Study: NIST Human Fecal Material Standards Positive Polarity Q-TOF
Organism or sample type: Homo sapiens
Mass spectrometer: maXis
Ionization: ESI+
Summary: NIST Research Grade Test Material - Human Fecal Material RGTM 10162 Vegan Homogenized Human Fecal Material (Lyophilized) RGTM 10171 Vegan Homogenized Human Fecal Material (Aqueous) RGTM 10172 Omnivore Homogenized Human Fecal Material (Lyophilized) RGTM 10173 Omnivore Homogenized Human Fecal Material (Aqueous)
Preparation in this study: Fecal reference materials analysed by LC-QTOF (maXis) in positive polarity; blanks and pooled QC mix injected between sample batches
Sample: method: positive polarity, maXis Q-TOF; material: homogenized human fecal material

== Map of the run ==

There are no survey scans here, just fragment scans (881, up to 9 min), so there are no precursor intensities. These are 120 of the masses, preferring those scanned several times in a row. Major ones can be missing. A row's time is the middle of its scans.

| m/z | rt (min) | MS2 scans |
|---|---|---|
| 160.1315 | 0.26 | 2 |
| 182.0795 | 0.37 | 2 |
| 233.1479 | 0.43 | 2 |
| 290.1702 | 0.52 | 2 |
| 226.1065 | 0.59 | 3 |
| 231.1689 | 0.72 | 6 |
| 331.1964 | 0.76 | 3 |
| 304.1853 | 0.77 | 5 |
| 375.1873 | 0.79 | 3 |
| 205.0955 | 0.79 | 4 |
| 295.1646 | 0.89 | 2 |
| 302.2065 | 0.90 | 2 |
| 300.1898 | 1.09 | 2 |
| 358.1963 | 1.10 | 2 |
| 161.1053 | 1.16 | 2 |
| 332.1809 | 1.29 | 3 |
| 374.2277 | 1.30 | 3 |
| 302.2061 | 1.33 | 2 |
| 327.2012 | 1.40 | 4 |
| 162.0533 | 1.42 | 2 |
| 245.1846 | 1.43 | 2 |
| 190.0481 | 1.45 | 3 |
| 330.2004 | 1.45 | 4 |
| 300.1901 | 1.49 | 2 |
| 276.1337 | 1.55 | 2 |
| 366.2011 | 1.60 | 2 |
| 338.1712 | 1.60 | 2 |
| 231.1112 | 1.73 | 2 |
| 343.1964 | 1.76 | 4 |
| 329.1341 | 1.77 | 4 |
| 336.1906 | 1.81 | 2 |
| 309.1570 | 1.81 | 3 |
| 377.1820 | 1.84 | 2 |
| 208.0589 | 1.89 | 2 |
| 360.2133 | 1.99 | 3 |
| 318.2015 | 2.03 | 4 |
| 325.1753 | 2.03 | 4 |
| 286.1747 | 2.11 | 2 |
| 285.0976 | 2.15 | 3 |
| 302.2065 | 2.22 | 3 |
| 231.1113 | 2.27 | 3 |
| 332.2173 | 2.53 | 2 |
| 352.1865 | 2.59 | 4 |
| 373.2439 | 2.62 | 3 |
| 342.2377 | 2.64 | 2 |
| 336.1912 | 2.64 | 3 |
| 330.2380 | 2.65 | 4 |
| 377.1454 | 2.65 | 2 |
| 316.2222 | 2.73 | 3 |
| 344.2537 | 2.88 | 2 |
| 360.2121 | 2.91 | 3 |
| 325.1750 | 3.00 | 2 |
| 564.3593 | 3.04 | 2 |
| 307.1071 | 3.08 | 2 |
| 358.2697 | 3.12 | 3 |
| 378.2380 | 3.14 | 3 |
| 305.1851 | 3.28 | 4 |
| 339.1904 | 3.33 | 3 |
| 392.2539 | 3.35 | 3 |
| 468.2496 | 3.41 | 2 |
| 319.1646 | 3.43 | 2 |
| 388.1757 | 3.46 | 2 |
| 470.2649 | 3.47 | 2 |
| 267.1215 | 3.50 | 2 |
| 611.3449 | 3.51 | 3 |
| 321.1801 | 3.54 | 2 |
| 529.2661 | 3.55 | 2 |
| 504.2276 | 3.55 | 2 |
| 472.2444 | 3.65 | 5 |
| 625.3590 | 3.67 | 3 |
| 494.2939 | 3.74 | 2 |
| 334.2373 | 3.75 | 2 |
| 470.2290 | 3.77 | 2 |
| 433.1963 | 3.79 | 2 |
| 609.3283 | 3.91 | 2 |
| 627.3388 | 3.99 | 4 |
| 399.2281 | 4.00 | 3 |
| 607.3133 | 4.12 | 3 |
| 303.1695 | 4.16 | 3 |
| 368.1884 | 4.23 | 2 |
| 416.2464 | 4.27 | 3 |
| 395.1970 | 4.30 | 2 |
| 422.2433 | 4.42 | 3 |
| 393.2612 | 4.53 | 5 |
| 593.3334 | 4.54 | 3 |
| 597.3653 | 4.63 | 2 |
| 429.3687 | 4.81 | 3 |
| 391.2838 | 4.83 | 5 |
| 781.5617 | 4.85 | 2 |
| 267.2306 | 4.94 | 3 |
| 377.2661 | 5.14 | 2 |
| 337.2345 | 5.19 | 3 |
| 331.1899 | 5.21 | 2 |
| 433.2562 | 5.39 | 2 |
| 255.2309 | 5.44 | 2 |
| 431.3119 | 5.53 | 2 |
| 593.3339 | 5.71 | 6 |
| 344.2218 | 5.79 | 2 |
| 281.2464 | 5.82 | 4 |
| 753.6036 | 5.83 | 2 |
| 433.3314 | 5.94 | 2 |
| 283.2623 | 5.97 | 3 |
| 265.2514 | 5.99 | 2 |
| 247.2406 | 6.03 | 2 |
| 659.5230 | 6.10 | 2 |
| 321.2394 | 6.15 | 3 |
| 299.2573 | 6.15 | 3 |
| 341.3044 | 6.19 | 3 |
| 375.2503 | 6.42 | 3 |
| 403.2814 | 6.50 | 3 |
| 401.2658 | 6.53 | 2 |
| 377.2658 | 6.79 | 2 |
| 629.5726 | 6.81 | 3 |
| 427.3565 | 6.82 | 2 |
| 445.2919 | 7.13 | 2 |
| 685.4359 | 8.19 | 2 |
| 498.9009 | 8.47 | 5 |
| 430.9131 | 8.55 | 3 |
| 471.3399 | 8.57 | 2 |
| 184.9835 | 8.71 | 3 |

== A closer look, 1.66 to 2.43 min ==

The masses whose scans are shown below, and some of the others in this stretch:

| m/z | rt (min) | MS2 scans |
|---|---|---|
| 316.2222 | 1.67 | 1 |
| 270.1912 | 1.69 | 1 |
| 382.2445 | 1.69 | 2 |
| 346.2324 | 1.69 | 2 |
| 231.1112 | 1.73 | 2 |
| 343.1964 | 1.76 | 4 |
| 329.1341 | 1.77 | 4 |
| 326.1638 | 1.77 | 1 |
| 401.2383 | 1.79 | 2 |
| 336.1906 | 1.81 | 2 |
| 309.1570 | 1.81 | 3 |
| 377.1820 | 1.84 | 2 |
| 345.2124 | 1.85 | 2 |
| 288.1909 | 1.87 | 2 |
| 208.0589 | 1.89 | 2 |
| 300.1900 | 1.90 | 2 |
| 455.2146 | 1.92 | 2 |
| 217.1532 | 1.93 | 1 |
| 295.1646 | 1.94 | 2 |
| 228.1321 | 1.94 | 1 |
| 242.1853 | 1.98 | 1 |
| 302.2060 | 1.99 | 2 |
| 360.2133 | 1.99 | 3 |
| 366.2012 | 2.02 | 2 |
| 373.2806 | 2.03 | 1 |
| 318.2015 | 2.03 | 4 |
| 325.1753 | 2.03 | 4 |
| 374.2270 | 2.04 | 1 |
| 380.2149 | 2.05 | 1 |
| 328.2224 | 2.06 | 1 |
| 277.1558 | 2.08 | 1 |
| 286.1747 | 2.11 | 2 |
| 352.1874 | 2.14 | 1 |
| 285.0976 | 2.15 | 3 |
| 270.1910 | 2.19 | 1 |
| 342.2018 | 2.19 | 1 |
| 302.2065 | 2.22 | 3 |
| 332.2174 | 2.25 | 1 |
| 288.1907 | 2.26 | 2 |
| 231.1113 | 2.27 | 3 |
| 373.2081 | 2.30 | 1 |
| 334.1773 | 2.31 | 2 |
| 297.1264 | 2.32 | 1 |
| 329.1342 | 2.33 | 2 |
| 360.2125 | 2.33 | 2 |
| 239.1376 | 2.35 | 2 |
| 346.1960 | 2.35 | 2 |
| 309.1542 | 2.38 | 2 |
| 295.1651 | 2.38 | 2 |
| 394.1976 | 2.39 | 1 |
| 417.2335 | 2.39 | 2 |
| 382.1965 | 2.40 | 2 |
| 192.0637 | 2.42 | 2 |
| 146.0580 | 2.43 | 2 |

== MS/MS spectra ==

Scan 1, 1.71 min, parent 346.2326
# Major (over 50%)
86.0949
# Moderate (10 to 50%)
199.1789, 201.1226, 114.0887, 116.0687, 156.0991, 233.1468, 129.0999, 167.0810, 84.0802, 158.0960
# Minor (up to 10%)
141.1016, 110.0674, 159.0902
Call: C16H32N3O5+; most likely C16H31N3O5 as [M+H]+. No structure assigned.

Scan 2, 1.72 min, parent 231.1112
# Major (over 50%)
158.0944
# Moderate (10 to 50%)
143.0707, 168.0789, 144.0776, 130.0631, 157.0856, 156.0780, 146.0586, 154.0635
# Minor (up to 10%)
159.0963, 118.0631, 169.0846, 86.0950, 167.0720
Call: [M+H]+, C13H14N2O2, CC1NC(C(=O)O)Cc2c1[nH]c1ccccc21, Tetrahydroharman-3-carboxylic acid [level 2]

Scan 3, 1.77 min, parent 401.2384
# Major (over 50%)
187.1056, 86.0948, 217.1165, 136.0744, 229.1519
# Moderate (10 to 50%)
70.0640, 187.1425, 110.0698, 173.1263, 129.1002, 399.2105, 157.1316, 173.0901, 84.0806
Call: C18H33N4O6+; most likely C18H32N4O6 as [M+H]+. No structure assigned.

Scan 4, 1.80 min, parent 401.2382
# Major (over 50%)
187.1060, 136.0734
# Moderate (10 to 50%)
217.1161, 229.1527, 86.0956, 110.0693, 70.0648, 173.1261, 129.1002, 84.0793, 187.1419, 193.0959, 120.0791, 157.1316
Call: C18H33N4O6+; most likely C18H32N4O6 as [M+H]+. No structure assigned.

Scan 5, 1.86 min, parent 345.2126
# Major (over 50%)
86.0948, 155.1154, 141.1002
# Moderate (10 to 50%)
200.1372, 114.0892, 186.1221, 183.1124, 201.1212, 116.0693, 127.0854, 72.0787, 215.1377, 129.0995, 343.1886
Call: C15H29N4O5+; most likely C15H28N4O5 as [M+H]+. No structure assigned.
Candidates for C15H28N4O5 [M+H]+, with the chance of each:
7% Asn-Leu-Val, CC(C)CC(NC(=O)C(N)CC(N)=O)C(=O)NC(C(=O)O)C(C)C
6% Asn-Ile-Val, CCC(C)C(NC(=O)C(N)CC(N)=O)C(=O)NC(C(=O)O)C(C)C
87% other

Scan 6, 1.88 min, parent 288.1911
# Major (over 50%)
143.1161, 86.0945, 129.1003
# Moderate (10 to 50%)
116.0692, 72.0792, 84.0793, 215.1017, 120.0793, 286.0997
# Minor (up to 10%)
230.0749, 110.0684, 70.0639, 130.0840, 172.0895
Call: C13H26N3O4+; most likely C13H25N3O4 as [M+H]+. No structure assigned.
Candidates for C13H25N3O4 [M+H]+, with the chance of each:
7% Gly-Ile-Val, CCC(C)C(NC(=O)CN)C(=O)NC(C(=O)O)C(C)C
6% Gly-Val-Ile, CCC(C)C(NC(=O)C(NC(=O)CN)C(C)C)C(=O)O
87% other

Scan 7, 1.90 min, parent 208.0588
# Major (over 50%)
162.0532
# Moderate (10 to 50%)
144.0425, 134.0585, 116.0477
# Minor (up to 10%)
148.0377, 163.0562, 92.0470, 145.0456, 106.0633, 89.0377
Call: C10H10NO4+; most likely C10H9NO4 as [M+H]+. No structure assigned.
Candidates for C10H9NO4 [M+H]+, with the chance of each:
14% 2-(7-hydroxy-2-oxo-1,3-dihydroindol-3-yl)acetic acid, O=C(O)CC1C(=O)Nc2c(O)cccc21
5% 2-(6-hydroxy-2-oxo-1,3-dihydroindol-3-yl)acetic acid, O=C(O)CC1C(=O)Nc2cc(O)ccc21
3% 2-(5-hydroxy-2-oxo-1,3-dihydroindol-3-yl)acetic acid, O=C(O)CC1C(=O)Nc2ccc(O)cc21 (in silico)
78% other

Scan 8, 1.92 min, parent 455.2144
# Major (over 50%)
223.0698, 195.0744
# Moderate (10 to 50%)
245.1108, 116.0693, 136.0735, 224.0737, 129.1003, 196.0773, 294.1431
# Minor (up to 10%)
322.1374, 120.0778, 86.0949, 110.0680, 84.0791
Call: Low-mass fragments fit 116.0693 C5H10NO2+, 86.0949 C5H12N+, 84.0791 C5H10N+. No confident formula. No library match.

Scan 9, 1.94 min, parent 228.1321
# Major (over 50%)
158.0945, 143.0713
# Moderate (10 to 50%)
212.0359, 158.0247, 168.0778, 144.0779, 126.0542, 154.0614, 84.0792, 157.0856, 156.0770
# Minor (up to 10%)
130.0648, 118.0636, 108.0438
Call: Low-mass fragments fit 126.0542 C6H8NO2+, 108.0438 C6H6NO+, 84.0792 C5H10N+. No confident formula. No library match.

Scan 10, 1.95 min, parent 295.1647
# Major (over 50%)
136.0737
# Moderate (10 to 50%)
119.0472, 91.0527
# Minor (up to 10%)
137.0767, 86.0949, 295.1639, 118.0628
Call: H-Tyr-Leu-OH, CC(C)CC(NC(=O)C(N)Cc1ccc(O)cc1)C(=O)O or a close isomer (C15H22N2O4, [M+H]+).
Candidates for C15H22N2O4 [M+H]+, with the chance of each:
41% H-Tyr-Leu-OH, CC(C)CC(NC(=O)C(N)Cc1ccc(O)cc1)C(=O)O
9% H-Tyr-Ile-OH, CCC(C)C(NC(=O)C(N)Cc1ccc(O)cc1)C(=O)O
50% other

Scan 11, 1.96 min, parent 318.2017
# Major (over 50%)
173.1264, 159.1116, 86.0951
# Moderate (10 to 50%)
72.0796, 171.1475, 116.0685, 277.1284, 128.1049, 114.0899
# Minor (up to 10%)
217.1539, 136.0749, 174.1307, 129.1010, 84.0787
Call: C14H28N3O5+; most likely C14H27N3O5 as [M+H]+. No structure assigned.
Candidates for C14H27N3O5 [M+H]+, with the chance of each:
8% Ser-Val-Leu, CC(C)CC(NC(=O)C(NC(=O)C(N)CO)C(C)C)C(=O)O
5% Ser-Val-Ile, CCC(C)C(NC(=O)C(NC(=O)C(N)CO)C(C)C)C(=O)O
3% Ser-Leu-Val, CC(C)CC(NC(=O)C(N)CO)C(=O)NC(C(=O)O)C(C)C
84% other

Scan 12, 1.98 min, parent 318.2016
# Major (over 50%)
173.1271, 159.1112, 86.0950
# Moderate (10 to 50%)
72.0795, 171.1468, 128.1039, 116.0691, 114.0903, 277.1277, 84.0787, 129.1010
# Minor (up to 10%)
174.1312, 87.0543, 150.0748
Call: C14H28N3O5+; most likely C14H27N3O5 as [M+H]+. No structure assigned. Likely class: Carboxylic acids and derivatives.
Candidates for C14H27N3O5 [M+H]+, with the chance of each:
8% Ser-Val-Leu, CC(C)CC(NC(=O)C(NC(=O)C(N)CO)C(C)C)C(=O)O
5% Ser-Val-Ile, CCC(C)C(NC(=O)C(NC(=O)C(N)CO)C(C)C)C(=O)O
3% Ser-Leu-Val, CC(C)CC(NC(=O)C(N)CO)C(=O)NC(C(=O)O)C(C)C
84% other

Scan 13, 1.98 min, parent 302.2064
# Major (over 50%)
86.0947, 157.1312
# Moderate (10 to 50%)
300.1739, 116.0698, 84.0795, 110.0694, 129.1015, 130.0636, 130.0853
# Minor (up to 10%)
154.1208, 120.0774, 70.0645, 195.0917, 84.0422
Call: C14H28N3O4+; most likely C14H27N3O4 as [M+H]+. No structure assigned.
Candidates for C14H27N3O4 [M+H]+, with the chance of each:
12% Ala-Leu-Val, CC(C)CC(NC(=O)C(C)N)C(=O)NC(C(=O)O)C(C)C
11% Ala-Ile-Val, CCC(C)C(NC(=O)C(C)N)C(=O)NC(C(=O)O)C(C)C
3% Leu-Ala-Val, CC(C)CC(N)C(=O)NC(C)C(=O)NC(C(=O)O)C(C)C
74% other

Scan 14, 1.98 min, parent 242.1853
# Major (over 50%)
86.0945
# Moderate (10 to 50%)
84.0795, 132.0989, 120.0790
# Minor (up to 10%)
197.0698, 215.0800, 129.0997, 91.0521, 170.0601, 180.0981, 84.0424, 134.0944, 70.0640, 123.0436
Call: Low-mass fragments fit 86.0945 C5H12N+, 84.0795 C5H10N+. Often a marker: 86.0945 (leucine or isoleucine immonium), 84.0795 (lysine or pipecolate immonium); isomers are possible. Ranked ion formulas (unconfirmed): C12H24N3O2+, score 0.34. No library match.

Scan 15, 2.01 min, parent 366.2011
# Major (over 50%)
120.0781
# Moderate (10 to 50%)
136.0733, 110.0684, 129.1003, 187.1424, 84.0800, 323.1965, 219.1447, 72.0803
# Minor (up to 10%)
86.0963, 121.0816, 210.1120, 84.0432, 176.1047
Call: Tentative composition C18H28N3O5+.
Candidates for C18H27N3O5 [M+H]+, with the chance of each:
7% Phe-Thr-Val, CC(C)C(NC(=O)C(NC(=O)C(N)Cc1ccccc1)C(C)O)C(=O)O
6% Val-Phe-Thr, CC(C)C(N)C(=O)NC(Cc1ccccc1)C(=O)NC(C(=O)O)C(C)O
6% Phe-Val-Thr, CC(C)C(NC(=O)C(N)Cc1ccccc1)C(=O)NC(C(=O)O)C(C)O
81% other

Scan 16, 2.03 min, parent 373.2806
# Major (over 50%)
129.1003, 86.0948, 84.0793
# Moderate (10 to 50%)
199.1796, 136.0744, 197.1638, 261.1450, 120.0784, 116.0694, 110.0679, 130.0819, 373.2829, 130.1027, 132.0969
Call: C18H37N4O4+; most likely C18H36N4O4 as [M+H]+. No structure assigned.
Candidates for C18H36N4O4 [M+H]+, with the chance of each:
6% Ile-Lys-Ile, CCC(C)C(N)C(=O)NC(CCCCN)C(=O)NC(C(=O)O)C(C)CC
4% Lys-Ile-Ile, CCC(C)C(NC(=O)C(NC(=O)C(N)CCCCN)C(C)CC)C(=O)O
90% other

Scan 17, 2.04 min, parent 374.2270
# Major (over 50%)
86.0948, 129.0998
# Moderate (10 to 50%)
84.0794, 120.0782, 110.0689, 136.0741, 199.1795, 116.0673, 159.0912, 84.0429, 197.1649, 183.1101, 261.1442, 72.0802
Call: Low-mass fragments fit 86.0948 C5H12N+, 84.0794 C5H10N+, 72.0802 C4H10N+. Often a marker: 86.0948 (leucine or isoleucine immonium), 84.0794 (lysine or pipecolate immonium); isomers are possible. Ranked ion formulas (unconfirmed): C17H32N3O6+, score 0.19. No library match.

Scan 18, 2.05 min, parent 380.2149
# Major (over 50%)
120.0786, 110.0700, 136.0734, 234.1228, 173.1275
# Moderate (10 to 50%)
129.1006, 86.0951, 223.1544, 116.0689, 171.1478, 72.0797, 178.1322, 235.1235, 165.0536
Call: Low-mass fragments fit 116.0689 C5H10NO2+, 86.0951 C5H12N+, 72.0797 C4H10N+. Often a marker: 86.0951 (leucine or isoleucine immonium); isomers are possible. No confident formula. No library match.

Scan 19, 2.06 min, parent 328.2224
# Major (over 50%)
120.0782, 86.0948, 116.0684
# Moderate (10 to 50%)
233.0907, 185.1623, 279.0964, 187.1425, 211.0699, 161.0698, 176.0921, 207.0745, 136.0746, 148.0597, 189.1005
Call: C16H30N3O4+; most likely C16H29N3O4 as [M+H]+. No structure assigned. A better scan would help confirm this.
Candidates for C16H29N3O4 [M+H]+, with the chance of each:
7% Ile-Val-Pro, CCC(C)C(N)C(=O)NC(C(=O)N1CCCC1C(=O)O)C(C)C
5% Leu-Val-Pro, CC(C)CC(N)C(=O)NC(C(=O)N1CCCC1C(=O)O)C(C)C
3% Val-Ile-Pro, CCC(C)C(NC(=O)C(N)C(C)C)C(=O)N1CCCC1C(=O)O
85% other

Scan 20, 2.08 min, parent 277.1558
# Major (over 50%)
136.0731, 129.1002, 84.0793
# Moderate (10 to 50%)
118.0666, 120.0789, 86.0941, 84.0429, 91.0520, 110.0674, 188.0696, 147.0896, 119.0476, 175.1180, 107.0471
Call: [M+H]+ of C15H20N2O3; a weak lead is Cyclo(Tyr-Leu), CC(C)CC1NC(=O)C(Cc2ccc(O)cc2)NC1=O or something close to it. This spectrum alone may not be enough to confirm it.
Candidates for C15H20N2O3 [M+H]+, with the chance of each:
31% Cyclo(Tyr-Leu), CC(C)CC1NC(=O)C(Cc2ccc(O)cc2)NC1=O
5% CCC(C)C1NC(=O)C(Cc2ccc(O)cc2)NC1=O
64% other

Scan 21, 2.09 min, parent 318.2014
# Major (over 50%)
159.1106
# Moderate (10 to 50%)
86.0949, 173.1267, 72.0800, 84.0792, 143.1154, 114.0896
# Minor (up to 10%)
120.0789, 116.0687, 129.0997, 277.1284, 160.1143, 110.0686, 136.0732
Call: C14H28N3O5+; most likely C14H27N3O5 as [M+H]+. No structure assigned.
Candidates for C14H27N3O5 [M+H]+, with the chance of each:
8% Ser-Val-Leu, CC(C)CC(NC(=O)C(NC(=O)C(N)CO)C(C)C)C(=O)O
5% Ser-Val-Ile, CCC(C)C(NC(=O)C(NC(=O)C(N)CO)C(C)C)C(=O)O
3% Ser-Leu-Val, CC(C)CC(NC(=O)C(N)CO)C(=O)NC(C(=O)O)C(C)C
84% other

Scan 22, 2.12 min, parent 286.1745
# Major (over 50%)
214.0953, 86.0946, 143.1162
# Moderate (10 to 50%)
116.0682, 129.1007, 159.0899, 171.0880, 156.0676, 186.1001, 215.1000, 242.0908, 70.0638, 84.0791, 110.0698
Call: C13H24N3O4+; most likely C13H23N3O4 as [M+H]+. No structure assigned. Likely class: Carboxylic acids and derivatives.
Candidates for C13H23N3O4 [M+H]+, with the chance of each:
15% CC(C)CC(N)C(=O)NCC(=O)N1CCCC1C(=O)O
11% Gly-Leu-Pro, CC(C)CC(NC(=O)CN)C(=O)N1CCCC1C(=O)O
7% Gly-Ile-Pro, CCC(C)C(NC(=O)CN)C(=O)N1CCCC1C(=O)O
5% Ala-Val-Pro, CC(N)C(=O)NC(C(=O)N1CCCC1C(=O)O)C(C)C
4% Val-Ala-Pro, CC(NC(=O)C(N)C(C)C)C(=O)N1CCCC1C(=O)O
58% other

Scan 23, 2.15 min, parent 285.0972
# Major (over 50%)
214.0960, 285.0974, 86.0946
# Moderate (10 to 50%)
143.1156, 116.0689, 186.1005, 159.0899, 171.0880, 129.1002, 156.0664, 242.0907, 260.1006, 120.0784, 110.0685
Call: Mass differences fit HNCO to 242.0907. Tentative composition C14H13N4O3+.

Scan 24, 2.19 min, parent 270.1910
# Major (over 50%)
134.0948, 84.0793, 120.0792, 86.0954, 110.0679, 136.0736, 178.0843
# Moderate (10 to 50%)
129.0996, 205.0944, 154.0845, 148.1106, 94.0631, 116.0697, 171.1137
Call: Low-mass fragments fit 148.1106 C10H14N+, 134.0948 C9H12N+, 86.0954 C5H12N+, 84.0793 C5H10N+. Often a marker: 86.0954 (leucine or isoleucine immonium), 84.0793 (lysine or pipecolate immonium); isomers are possible. No confident formula. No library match.

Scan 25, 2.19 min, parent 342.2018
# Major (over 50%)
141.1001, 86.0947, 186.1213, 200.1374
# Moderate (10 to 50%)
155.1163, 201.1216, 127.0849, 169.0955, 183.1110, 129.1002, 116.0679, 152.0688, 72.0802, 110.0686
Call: Tentative composition C16H28N3O5+. This ion alone may not settle the call.

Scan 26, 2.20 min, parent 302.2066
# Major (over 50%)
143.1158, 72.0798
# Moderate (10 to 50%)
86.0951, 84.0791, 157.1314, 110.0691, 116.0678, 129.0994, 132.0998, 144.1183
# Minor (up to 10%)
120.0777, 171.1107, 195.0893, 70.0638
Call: C14H28N3O4+; most likely C14H27N3O4 as [M+H]+. No structure assigned.
Candidates for C14H27N3O4 [M+H]+, with the chance of each:
17% Ala-Val-Ile, CCC(C)C(NC(=O)C(NC(=O)C(C)N)C(C)C)C(=O)O
12% Ala-Val-Leu, CC(C)CC(NC(=O)C(NC(=O)C(C)N)C(C)C)C(=O)O
71% other

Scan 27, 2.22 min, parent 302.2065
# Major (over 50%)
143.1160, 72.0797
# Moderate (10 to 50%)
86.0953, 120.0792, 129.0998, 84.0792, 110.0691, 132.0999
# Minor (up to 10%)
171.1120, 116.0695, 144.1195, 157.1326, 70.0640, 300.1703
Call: C14H28N3O4+; most likely C14H27N3O4 as [M+H]+. No structure assigned.
Candidates for C14H27N3O4 [M+H]+, with the chance of each:
17% Ala-Val-Ile, CCC(C)C(NC(=O)C(NC(=O)C(C)N)C(C)C)C(=O)O
12% Ala-Val-Leu, CC(C)CC(NC(=O)C(NC(=O)C(C)N)C(C)C)C(=O)O
71% other

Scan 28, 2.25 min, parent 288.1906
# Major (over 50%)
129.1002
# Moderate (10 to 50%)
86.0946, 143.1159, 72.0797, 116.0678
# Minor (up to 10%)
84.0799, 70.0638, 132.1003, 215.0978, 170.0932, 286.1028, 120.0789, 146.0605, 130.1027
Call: C13H26N3O4+; most likely C13H25N3O4 as [M+H]+. No structure assigned.
Candidates for C13H25N3O4 [M+H]+, with the chance of each:
7% Gly-Ile-Val, CCC(C)C(NC(=O)CN)C(=O)NC(C(=O)O)C(C)C
6% Gly-Val-Ile, CCC(C)C(NC(=O)C(NC(=O)CN)C(C)C)C(=O)O
87% other

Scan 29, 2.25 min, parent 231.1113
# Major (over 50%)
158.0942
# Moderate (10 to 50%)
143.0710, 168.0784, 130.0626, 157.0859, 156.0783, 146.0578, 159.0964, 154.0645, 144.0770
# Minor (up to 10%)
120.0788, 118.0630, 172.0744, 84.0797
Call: C13H14N2O2, seen as [M+H]+. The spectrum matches Tetrahydroharman-3-carboxylic acid, c1ccc2[nH]c3c(c2c1)CC(C(=O)O)NC3C (MSI level 2).

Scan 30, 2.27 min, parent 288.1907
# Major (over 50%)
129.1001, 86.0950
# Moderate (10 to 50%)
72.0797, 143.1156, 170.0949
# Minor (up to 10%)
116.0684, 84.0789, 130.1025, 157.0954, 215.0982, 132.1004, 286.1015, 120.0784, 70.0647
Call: C13H26N3O4+; most likely C13H25N3O4 as [M+H]+. No structure assigned.
Candidates for C13H25N3O4 [M+H]+, with the chance of each:
7% Gly-Ile-Val, CCC(C)C(NC(=O)CN)C(=O)NC(C(=O)O)C(C)C
6% Gly-Val-Ile, CCC(C)C(NC(=O)C(NC(=O)CN)C(C)C)C(=O)O
87% other

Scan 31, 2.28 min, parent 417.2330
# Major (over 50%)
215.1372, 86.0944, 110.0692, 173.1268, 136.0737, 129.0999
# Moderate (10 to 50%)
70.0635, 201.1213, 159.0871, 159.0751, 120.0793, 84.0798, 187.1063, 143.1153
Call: Low-mass fragments fit 86.0944 C5H12N+, 84.0798 C5H10N+, 70.0635 C4H8N+. Often a marker: 86.0944 (leucine or isoleucine immonium), 84.0798 (lysine or pipecolate immonium), 70.0635 (proline immonium); isomers are possible. No confident formula. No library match.

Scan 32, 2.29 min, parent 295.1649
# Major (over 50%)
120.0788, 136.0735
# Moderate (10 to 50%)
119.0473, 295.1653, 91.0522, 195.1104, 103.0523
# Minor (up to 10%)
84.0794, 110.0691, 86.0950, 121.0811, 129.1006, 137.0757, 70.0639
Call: Likely H-Tyr-Leu-OH, CC(C)CC(NC(=O)C(N)Cc1ccc(O)cc1)C(=O)O or a close isomer (C15H22N2O4, [M+H]+).

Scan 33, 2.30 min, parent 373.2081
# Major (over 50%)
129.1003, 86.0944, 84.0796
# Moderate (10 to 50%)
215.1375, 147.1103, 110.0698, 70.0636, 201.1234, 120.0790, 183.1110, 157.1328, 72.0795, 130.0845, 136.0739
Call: Low-mass fragments fit 157.1328 C8H17N2O+, 147.1103 C6H15N2O2+, 86.0944 C5H12N+, 84.0796 C5H10N+, 70.0636 C4H8N+. Often a marker: 86.0944 (leucine or isoleucine immonium), 84.0796 (lysine or pipecolate immonium), 70.0636 (proline immonium); isomers are possible. No confident formula. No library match.

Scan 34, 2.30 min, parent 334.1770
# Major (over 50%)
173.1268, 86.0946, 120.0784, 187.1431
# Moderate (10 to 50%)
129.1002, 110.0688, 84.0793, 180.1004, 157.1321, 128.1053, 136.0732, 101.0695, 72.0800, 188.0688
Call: C14H28N3O4S+; most likely C14H27N3O4S as [M+H]+. No structure assigned. A better scan would help confirm this.

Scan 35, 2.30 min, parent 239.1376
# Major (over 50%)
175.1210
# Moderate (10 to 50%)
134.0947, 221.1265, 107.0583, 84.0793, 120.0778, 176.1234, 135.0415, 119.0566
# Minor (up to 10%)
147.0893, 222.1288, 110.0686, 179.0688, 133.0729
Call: Tentative composition C12H19N2O3+.

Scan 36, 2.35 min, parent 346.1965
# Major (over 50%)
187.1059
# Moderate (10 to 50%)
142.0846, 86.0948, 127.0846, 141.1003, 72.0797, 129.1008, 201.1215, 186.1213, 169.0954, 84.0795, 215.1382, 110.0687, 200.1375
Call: C15H28N3O6+; most likely C15H27N3O6 as [M+H]+. No structure assigned. Likely class: Polypeptides.

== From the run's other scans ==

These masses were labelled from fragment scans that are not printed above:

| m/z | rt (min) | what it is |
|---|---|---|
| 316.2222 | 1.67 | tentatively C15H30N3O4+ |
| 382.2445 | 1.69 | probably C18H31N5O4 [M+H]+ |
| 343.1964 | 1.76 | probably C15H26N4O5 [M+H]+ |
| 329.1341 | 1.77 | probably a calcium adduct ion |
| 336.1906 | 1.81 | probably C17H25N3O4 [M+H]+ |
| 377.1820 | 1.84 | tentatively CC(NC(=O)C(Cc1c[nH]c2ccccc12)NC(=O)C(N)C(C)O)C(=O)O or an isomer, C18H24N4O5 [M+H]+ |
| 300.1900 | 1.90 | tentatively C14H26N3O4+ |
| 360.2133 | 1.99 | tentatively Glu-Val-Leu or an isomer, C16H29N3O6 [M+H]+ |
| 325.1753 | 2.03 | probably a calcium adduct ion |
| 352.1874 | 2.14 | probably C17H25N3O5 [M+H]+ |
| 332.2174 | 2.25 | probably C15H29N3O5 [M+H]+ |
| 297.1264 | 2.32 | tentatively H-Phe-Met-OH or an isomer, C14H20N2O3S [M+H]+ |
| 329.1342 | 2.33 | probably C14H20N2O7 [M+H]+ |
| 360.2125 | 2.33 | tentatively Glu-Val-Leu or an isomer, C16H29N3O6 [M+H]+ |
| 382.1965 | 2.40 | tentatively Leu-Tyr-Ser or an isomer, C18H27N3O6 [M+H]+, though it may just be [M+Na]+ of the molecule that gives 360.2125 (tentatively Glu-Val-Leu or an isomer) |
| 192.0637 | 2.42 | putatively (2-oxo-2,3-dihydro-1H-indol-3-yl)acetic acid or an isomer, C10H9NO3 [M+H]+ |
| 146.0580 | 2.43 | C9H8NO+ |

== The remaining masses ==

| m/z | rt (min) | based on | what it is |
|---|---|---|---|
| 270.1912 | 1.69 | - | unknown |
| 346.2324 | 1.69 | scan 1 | probably C16H31N3O5 [M+H]+ |
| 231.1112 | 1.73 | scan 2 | putatively Tetrahydroharman-3-carboxylic acid, C13H14N2O2 [M+H]+ |
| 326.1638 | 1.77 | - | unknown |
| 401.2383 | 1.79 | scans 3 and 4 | probably C18H32N4O6 [M+H]+ |
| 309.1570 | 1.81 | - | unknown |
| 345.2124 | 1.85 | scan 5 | probably C15H28N4O5 [M+H]+ |
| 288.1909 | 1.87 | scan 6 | probably C13H25N3O4 [M+H]+ |
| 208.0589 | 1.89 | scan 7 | probably C10H9NO4 [M+H]+ |
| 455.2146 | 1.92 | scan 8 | unknown |
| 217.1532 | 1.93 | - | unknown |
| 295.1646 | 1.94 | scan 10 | H-Tyr-Leu-OH or an isomer, C15H22N2O4 [M+H]+ |
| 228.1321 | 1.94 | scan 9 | unknown |
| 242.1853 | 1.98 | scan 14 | unknown |
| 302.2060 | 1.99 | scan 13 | probably C14H27N3O4 [M+H]+ |
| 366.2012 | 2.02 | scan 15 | tentatively C18H28N3O5+ |
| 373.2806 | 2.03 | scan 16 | probably C18H36N4O4 [M+H]+ |
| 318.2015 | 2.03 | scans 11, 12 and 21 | probably C14H27N3O5 [M+H]+ |
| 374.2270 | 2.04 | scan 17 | unknown |
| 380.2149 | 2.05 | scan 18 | unknown |
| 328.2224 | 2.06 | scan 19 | probably C16H29N3O4 [M+H]+ |
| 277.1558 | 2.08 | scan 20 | tentatively Cyclo(Tyr-Leu) or an isomer, C15H20N2O3 [M+H]+ |
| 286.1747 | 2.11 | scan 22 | probably C13H23N3O4 [M+H]+ |
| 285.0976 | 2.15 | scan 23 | tentatively C14H13N4O3+ |
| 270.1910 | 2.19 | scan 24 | unknown |
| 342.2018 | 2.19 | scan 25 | tentatively C16H28N3O5+ |
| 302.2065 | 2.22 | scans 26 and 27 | probably C14H27N3O4 [M+H]+ |
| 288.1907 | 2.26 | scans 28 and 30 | probably C13H25N3O4 [M+H]+ |
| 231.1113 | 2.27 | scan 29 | putatively Tetrahydroharman-3-carboxylic acid, C13H14N2O2 [M+H]+ |
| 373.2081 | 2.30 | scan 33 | unknown |
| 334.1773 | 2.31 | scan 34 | probably C14H27N3O4S [M+H]+ |
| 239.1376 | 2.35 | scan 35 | tentatively C12H19N2O3+ |
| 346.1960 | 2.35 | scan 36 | probably C15H27N3O6 [M+H]+ |
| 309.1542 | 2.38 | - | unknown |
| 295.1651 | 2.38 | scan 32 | likely H-Tyr-Leu-OH or an isomer, C15H22N2O4 [M+H]+ |
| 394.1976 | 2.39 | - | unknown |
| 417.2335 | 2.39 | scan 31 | unknown |